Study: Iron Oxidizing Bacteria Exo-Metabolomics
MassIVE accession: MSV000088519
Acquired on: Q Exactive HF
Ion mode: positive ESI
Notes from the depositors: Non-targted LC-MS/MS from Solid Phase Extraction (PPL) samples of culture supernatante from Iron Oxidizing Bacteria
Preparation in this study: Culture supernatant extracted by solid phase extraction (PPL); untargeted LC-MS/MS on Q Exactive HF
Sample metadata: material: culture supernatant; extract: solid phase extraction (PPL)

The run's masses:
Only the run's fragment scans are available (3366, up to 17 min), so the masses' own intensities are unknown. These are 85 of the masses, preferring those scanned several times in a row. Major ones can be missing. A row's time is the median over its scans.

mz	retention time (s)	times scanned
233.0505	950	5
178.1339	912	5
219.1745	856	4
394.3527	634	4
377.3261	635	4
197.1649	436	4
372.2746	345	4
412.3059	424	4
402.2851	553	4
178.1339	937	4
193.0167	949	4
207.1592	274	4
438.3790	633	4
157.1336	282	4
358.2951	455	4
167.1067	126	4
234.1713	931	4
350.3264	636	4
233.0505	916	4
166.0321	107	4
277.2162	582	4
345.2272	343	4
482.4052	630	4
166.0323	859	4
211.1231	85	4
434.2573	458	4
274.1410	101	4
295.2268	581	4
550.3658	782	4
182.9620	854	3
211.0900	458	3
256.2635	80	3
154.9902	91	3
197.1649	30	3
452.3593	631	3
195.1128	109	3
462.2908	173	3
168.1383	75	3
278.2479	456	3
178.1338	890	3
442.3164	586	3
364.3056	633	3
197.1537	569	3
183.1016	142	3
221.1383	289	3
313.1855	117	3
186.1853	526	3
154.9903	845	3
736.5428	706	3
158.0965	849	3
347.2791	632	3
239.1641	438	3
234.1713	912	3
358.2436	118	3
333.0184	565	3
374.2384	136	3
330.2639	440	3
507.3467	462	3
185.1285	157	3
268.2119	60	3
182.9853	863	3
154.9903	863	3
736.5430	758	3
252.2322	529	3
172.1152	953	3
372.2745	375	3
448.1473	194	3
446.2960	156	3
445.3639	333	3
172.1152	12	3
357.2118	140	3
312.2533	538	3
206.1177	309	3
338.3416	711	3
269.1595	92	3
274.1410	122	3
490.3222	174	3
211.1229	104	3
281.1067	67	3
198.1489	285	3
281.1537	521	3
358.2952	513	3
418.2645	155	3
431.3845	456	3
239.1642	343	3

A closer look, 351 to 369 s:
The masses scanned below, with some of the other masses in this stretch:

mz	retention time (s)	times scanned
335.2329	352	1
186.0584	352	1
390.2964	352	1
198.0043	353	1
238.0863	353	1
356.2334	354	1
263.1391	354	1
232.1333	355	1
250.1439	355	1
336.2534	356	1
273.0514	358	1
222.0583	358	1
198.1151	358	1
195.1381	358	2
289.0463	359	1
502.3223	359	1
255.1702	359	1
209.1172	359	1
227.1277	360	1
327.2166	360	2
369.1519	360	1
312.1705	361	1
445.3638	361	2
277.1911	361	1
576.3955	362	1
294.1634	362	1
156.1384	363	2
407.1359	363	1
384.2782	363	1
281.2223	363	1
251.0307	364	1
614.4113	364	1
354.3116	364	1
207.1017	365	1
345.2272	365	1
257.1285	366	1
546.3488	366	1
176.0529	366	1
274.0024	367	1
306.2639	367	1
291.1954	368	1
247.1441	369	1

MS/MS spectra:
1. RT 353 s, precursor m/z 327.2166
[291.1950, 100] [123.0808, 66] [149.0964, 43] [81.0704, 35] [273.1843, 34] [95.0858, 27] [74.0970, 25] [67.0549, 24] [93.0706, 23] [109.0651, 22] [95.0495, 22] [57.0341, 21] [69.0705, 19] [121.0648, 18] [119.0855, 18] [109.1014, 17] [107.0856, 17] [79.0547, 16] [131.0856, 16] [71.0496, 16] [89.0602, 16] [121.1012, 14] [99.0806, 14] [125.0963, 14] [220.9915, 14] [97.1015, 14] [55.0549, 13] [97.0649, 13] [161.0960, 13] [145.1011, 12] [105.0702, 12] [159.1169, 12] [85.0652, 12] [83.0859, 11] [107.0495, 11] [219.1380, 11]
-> Composition C18H31O5+; not identified further.
Assigned peaks: 55.0549 C4H7+ | 57.0341 C3H5O+ | 67.0549 C5H7+ | 69.0705 C5H9+ | 71.0496 C4H7O+ | 79.0547 C6H7+ | 81.0704 C6H9+ | 83.0859 C6H11+ | 85.0652 C5H9O+ | 93.0706 C7H9+ | 95.0495 C6H7O+ | 95.0858 C7H11+ | 97.0649 C6H9O+ | 97.1015 C7H13+ | 99.0806 C6H11O+ | 105.0702 C8H9+ | 107.0495 C7H7O+ | 107.0856 C8H11+ | 109.0651 C7H9O+ | 109.1014 C8H13+ | 119.0855 C9H11+ | 121.0648 C8H9O+ | 121.1012 C9H13+ | 123.0808 C8H11O+ | 125.0963 C8H13O+ | 131.0856 C10H11+ | 145.1011 C11H13+ | 149.0964 C10H13O+ | 159.1169 C12H15+ | 161.0960 C11H13O+

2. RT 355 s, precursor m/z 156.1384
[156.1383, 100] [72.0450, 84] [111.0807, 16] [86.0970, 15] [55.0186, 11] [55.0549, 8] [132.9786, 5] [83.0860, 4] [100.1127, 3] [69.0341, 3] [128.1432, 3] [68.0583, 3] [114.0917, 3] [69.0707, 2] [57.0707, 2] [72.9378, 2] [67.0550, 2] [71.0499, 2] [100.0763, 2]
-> C9H18NO+; most likely C9H17NO as [M+H]+. No structure assigned.
Assigned peaks: 55.0186 C3H3O+ | 55.0549 C4H7+ | 72.0450 C3H6NO+ | 83.0860 C6H11+ | 86.0970 C5H12N+ | 100.1127 C6H14N+ | 111.0807 C7H11O+ | 156.1383 precursor

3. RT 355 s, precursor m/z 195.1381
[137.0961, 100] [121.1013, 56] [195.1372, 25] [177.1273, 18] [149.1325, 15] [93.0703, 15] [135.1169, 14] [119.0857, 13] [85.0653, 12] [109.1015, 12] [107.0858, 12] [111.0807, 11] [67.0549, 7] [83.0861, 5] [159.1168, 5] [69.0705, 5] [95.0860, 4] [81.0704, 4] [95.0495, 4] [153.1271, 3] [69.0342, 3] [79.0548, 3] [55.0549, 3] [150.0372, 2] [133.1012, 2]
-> Composition C12H19O2+; not identified further.
Assigned peaks: 67.0549 C5H7+ | 69.0705 C5H9+ | 81.0704 C6H9+ | 83.0861 C6H11+ | 85.0653 C5H9O+ | 93.0703 C7H9+ | 95.0495 C6H7O+ | 95.0860 C7H11+ | 107.0858 C8H11+ | 109.1015 C8H13+ | 111.0807 C7H11O+ | 119.0857 C9H11+ | 121.1013 C9H13+ | 135.1169 C10H15+ | 137.0961 C9H13O+ | 149.1325 C11H17+ | 159.1168 C12H15+ | 177.1273 C12H17O+ | 195.1372 precursor
Ranked candidates for C12H18O2 [M+H]+: 3,4,4-trimethyl-5-(2-oxopropyl)cyclohex-2-en-1-one, CC(=O)CC1CC(=O)C=C(C)C1(C)C 0.11 | 7,7-dimethyl-1-(2-oxopropyl)bicyclo[2.2.1]heptan-2-one, CC(=O)CC12CCC(CC1=O)C2(C)C 0.07 | none of these 0.82

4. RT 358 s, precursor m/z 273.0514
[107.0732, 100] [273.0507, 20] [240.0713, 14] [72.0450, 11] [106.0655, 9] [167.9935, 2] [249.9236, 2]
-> C14H13N2S2+; most likely C14H12N2S2 as [M+H]+. No structure assigned. Likely class: Benzothiazoles.
Assigned peaks: 106.0655 C7H8N+ | 107.0732 C7H9N+• | 240.0713 C14H12N2S+• | 273.0507 precursor

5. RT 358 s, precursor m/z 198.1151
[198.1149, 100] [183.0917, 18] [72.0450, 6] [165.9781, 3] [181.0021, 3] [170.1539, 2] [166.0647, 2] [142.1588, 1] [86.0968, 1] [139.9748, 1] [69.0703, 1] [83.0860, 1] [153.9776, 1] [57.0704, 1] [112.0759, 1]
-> Unassigned.

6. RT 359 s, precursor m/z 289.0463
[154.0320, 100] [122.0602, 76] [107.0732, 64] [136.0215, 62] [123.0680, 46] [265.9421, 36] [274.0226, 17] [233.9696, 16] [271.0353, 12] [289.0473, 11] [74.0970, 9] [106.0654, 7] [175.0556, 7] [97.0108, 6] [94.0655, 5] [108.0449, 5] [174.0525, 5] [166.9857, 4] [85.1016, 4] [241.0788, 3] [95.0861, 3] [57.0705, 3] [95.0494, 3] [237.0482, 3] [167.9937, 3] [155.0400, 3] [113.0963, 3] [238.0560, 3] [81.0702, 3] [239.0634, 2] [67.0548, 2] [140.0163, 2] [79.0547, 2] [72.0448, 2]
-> C14H13N2OS2+; most likely C14H12N2OS2 as [M+H]+. No structure assigned. Likely class: Benzothiazoles.
Assigned peaks: 94.0655 C6H8N+ | 97.0108 C5H5S+ | 106.0654 C7H8N+ | 107.0732 C7H9N+• | 108.0449 C6H6NO+ | 122.0602 C7H8NO+ | 123.0680 C7H9NO+• | 136.0215 C7H6NS+ | 154.0320 C7H8NOS+ | 289.0473 precursor

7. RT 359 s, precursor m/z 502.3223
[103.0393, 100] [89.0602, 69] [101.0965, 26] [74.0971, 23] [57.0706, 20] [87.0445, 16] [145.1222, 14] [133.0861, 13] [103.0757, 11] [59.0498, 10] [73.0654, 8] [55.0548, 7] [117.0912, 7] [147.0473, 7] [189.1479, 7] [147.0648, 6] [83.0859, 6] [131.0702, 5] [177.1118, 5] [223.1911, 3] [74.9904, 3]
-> Composition C22H48NO11+; not identified further. Likely class: Carboxylic acids and derivatives.
Assigned peaks: 55.0548 C4H7+ | 57.0706 C4H9+ | 59.0498 C3H7O+ | 73.0654 C4H9O+ | 83.0859 C6H11+ | 87.0445 C4H7O2+ | 89.0602 C4H9O2+ | 101.0965 C6H13O+ | 103.0393 C4H7O3+ | 103.0757 C5H11O2+ | 117.0912 C6H13O2+ | 131.0702 C6H11O3+ | 133.0861 C6H13O3+ | 145.1222 C8H17O2+ | 147.0648 C6H11O4+ | 177.1118 C8H17O4+

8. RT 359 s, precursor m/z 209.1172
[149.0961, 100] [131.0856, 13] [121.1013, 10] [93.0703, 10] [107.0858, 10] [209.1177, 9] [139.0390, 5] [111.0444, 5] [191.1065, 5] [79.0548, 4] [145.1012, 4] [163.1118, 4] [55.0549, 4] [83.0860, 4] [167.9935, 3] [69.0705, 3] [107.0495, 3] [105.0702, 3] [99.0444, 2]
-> Composition C12H17O3+; not identified further.
Assigned peaks: 55.0549 C4H7+ | 79.0548 C6H7+ | 93.0703 C7H9+ | 107.0858 C8H11+ | 111.0444 C6H7O2+ | 121.1013 C9H13+ | 131.0856 C10H11+ | 139.0390 C7H7O3+ | 145.1012 C11H13+ | 149.0961 C10H13O+ | 163.1118 C11H15O+ | 191.1065 C12H15O2+ | 209.1177 precursor

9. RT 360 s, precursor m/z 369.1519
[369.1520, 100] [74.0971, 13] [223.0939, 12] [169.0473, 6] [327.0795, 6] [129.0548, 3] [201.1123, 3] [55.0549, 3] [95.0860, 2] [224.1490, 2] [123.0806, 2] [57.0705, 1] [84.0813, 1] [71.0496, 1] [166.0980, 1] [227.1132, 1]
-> Losses from the precursor: C6H10O4 to 223.0939. Small ions: 166.0980 C8H12N3O+, 129.0548 C6H9O3+, 123.0806 C8H11O+, 95.0860 C7H11+, 84.0813 C5H10N+, 71.0496 C4H7O+, 57.0705 C4H9+.

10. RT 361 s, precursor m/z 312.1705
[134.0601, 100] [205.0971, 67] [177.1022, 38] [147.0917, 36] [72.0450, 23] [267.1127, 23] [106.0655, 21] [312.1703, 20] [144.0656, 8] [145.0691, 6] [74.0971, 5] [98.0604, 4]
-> Composition C18H22N3O2+; not identified further.
Assigned peaks: 72.0450 C3H6NO+ | 74.0971 C4H12N+ | 98.0604 C5H8NO+ | 106.0655 C7H8N+ | 134.0601 C8H8NO+ | 147.0917 C9H11N2+ | 177.1022 C10H13N2O+ | 205.0971 C11H13N2O2+ | 267.1127 C16H15N2O2+ | 312.1703 precursor

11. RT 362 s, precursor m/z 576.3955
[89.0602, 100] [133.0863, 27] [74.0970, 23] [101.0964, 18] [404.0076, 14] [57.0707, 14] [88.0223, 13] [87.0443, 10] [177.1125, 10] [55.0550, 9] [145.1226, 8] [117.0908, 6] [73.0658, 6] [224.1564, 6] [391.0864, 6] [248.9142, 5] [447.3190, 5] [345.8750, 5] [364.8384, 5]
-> Composition C26H58NO12+; not identified further. Likely class: Organooxygen compounds.
Assigned peaks: 55.0550 C4H7+ | 57.0707 C4H9+ | 73.0658 C4H9O+ | 87.0443 C4H7O2+ | 89.0602 C4H9O2+ | 101.0964 C6H13O+ | 117.0908 C6H13O2+ | 133.0863 C6H13O3+ | 145.1226 C8H17O2+ | 177.1125 C8H17O4+

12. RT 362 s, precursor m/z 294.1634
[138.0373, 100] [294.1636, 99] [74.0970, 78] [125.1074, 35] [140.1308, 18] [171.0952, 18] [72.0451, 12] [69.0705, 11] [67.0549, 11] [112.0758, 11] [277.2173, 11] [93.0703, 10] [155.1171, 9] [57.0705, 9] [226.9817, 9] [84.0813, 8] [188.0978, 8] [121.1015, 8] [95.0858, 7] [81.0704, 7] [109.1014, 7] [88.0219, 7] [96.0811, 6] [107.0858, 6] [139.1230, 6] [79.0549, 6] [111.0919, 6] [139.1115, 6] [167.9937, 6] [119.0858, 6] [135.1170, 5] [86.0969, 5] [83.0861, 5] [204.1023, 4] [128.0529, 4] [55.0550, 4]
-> Candidate ion formulas, none certain: C15H24N3OS+, score 0.51. If right, neutral C15H23N3OS, [M+H]+. Under C15H24N3OS+: peaks explained: 171.0952 C8H15N2S+, 139.1230 C8H15N2+, 139.1115 C9H15O+, 138.0373 C7H8NS+, 135.1170 C10H15+, 128.0529 C6H10NS+, 125.1074 C7H13N2+, 121.1015 C9H13+, 119.0858 C9H11+, 112.0758 C6H10NO+, 111.0919 C6H11N2+, 109.1014 C8H13+, 107.0858 C8H11+, 96.0811 C6H10N+, 95.0858 C7H11+, 93.0703 C7H9+, 88.0219 C3H6NS+, 86.0969 C5H12N+, 84.0813 C5H10N+, 83.0861 C6H11+, 81.0704 C6H9+, 79.0549 C6H7+, 74.0970 C4H12N+, 72.0451 C3H6NO+, 69.0705 C5H9+, 67.0549 C5H7+, 57.0705 C4H9+.

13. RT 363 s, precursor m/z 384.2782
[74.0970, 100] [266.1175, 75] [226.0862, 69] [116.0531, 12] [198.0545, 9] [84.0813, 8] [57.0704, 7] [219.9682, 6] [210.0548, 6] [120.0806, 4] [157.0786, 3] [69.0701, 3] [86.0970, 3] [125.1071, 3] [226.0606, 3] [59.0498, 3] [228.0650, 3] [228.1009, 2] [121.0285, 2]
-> Small ions: 84.0813 C5H10N+, 74.0970 C4H12N+, 57.0704 C4H9+.

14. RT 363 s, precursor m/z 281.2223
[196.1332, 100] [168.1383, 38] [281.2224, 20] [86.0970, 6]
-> C16H29N2O2+; most likely C16H28N2O2 as [M+H]+. No structure assigned.
Assigned peaks: 86.0970 C5H12N+ | 168.1383 C10H18NO+ | 196.1332 C11H18NO2+ | 281.2224 precursor
Ranked candidates for C16H28N2O2 [M+H]+: 1,6-di(piperidin-1-yl)hexane-1,6-dione, O=C(CCCCC(=O)N1CCCCC1)N1CCCCC1 0.49 | 3-methyl-1,5-di(piperidin-1-yl)pentane-1,5-dione, CC(CC(=O)N1CCCCC1)CC(=O)N1CCCCC1 0.13 | none of these 0.38

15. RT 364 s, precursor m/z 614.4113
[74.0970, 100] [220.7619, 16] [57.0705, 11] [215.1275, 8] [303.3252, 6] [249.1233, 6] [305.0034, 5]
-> Small ions: 74.0970 C4H12N+, 57.0705 C4H9+.

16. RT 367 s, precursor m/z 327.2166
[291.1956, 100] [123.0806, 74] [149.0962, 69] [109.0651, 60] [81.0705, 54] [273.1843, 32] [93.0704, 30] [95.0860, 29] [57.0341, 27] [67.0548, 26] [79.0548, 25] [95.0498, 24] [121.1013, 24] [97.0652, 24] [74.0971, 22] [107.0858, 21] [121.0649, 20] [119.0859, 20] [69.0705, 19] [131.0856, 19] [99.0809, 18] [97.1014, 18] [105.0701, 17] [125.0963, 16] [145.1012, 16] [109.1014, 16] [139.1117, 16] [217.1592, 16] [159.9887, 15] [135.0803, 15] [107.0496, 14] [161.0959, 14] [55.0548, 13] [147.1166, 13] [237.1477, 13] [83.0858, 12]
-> Composition C18H31O5+; not identified further.
Assigned peaks: 55.0548 C4H7+ | 57.0341 C3H5O+ | 67.0548 C5H7+ | 69.0705 C5H9+ | 79.0548 C6H7+ | 81.0705 C6H9+ | 83.0858 C6H11+ | 93.0704 C7H9+ | 95.0498 C6H7O+ | 95.0860 C7H11+ | 97.0652 C6H9O+ | 97.1014 C7H13+ | 99.0809 C6H11O+ | 105.0701 C8H9+ | 107.0496 C7H7O+ | 107.0858 C8H11+ | 109.0651 C7H9O+ | 109.1014 C8H13+ | 119.0859 C9H11+ | 121.0649 C8H9O+ | 121.1013 C9H13+ | 123.0806 C8H11O+ | 125.0963 C8H13O+ | 131.0856 C10H11+ | 135.0803 C9H11O+ | 139.1117 C9H15O+ | 145.1012 C11H13+ | 147.1166 C11H15+ | 149.0962 C10H13O+ | 161.0959 C11H13O+ | 217.1592 C15H21O+ | 291.1956 C18H27O3+

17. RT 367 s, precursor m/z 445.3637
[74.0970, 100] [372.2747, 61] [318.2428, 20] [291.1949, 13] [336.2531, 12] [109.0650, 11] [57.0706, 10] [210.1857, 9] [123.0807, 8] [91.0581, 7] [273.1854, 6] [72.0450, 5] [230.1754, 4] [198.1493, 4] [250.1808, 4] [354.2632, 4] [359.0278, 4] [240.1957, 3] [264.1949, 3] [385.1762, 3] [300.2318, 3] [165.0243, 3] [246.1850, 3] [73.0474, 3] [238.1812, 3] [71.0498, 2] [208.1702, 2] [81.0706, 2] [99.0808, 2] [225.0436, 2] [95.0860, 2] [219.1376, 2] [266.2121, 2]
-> Candidate ion formulas, none certain: C24H49N2O5+, score 0.59. Under C24H49N2O5+: assigned ions: 372.2747 C20H38NO5+, 230.1754 C12H24NO3+, 210.1857 C13H24NO+, 123.0807 C8H11O+, 109.0650 C7H9O+, 74.0970 C4H12N+, 72.0450 C3H6NO+, 57.0706 C4H9+.

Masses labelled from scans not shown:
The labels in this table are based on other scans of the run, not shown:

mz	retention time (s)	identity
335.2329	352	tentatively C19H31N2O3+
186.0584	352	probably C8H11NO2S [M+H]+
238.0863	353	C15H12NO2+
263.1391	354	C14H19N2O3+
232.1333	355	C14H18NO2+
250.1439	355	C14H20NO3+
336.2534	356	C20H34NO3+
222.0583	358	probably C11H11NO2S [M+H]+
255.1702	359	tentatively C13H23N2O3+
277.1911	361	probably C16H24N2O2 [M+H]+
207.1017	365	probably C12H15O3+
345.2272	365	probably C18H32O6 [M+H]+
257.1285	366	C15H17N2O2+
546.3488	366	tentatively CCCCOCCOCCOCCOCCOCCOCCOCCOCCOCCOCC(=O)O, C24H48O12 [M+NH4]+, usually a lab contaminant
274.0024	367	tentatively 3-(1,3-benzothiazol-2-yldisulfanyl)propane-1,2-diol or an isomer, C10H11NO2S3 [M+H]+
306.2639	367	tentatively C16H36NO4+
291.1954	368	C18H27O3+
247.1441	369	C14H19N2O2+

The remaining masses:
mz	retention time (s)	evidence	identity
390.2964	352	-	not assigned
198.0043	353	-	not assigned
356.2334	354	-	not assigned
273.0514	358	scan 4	probably C14H12N2S2 [M+H]+
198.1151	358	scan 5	not assigned
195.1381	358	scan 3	C12H19O2+
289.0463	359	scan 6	probably C14H12N2OS2 [M+H]+
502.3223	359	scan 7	C22H48NO11+
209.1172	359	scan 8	C12H17O3+
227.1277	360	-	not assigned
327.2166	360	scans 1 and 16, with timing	probably [M+H-H2O]+ of the molecule that gives 345.2272 (C18H32O6)
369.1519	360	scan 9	not assigned
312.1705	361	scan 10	C18H22N3O2+
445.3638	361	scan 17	not assigned
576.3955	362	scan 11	C26H58NO12+
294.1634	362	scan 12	not assigned
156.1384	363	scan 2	probably C9H17NO [M+H]+
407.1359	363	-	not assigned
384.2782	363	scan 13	not assigned
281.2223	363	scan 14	probably C16H28N2O2 [M+H]+
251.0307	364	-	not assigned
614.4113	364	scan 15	not assigned
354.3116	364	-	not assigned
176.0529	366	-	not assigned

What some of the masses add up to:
- At 365 s, 2 masses probably come from one molecule, C18H32O6: 345.2272 [M+H]+ and 327.2166 [M+H-H2O]+.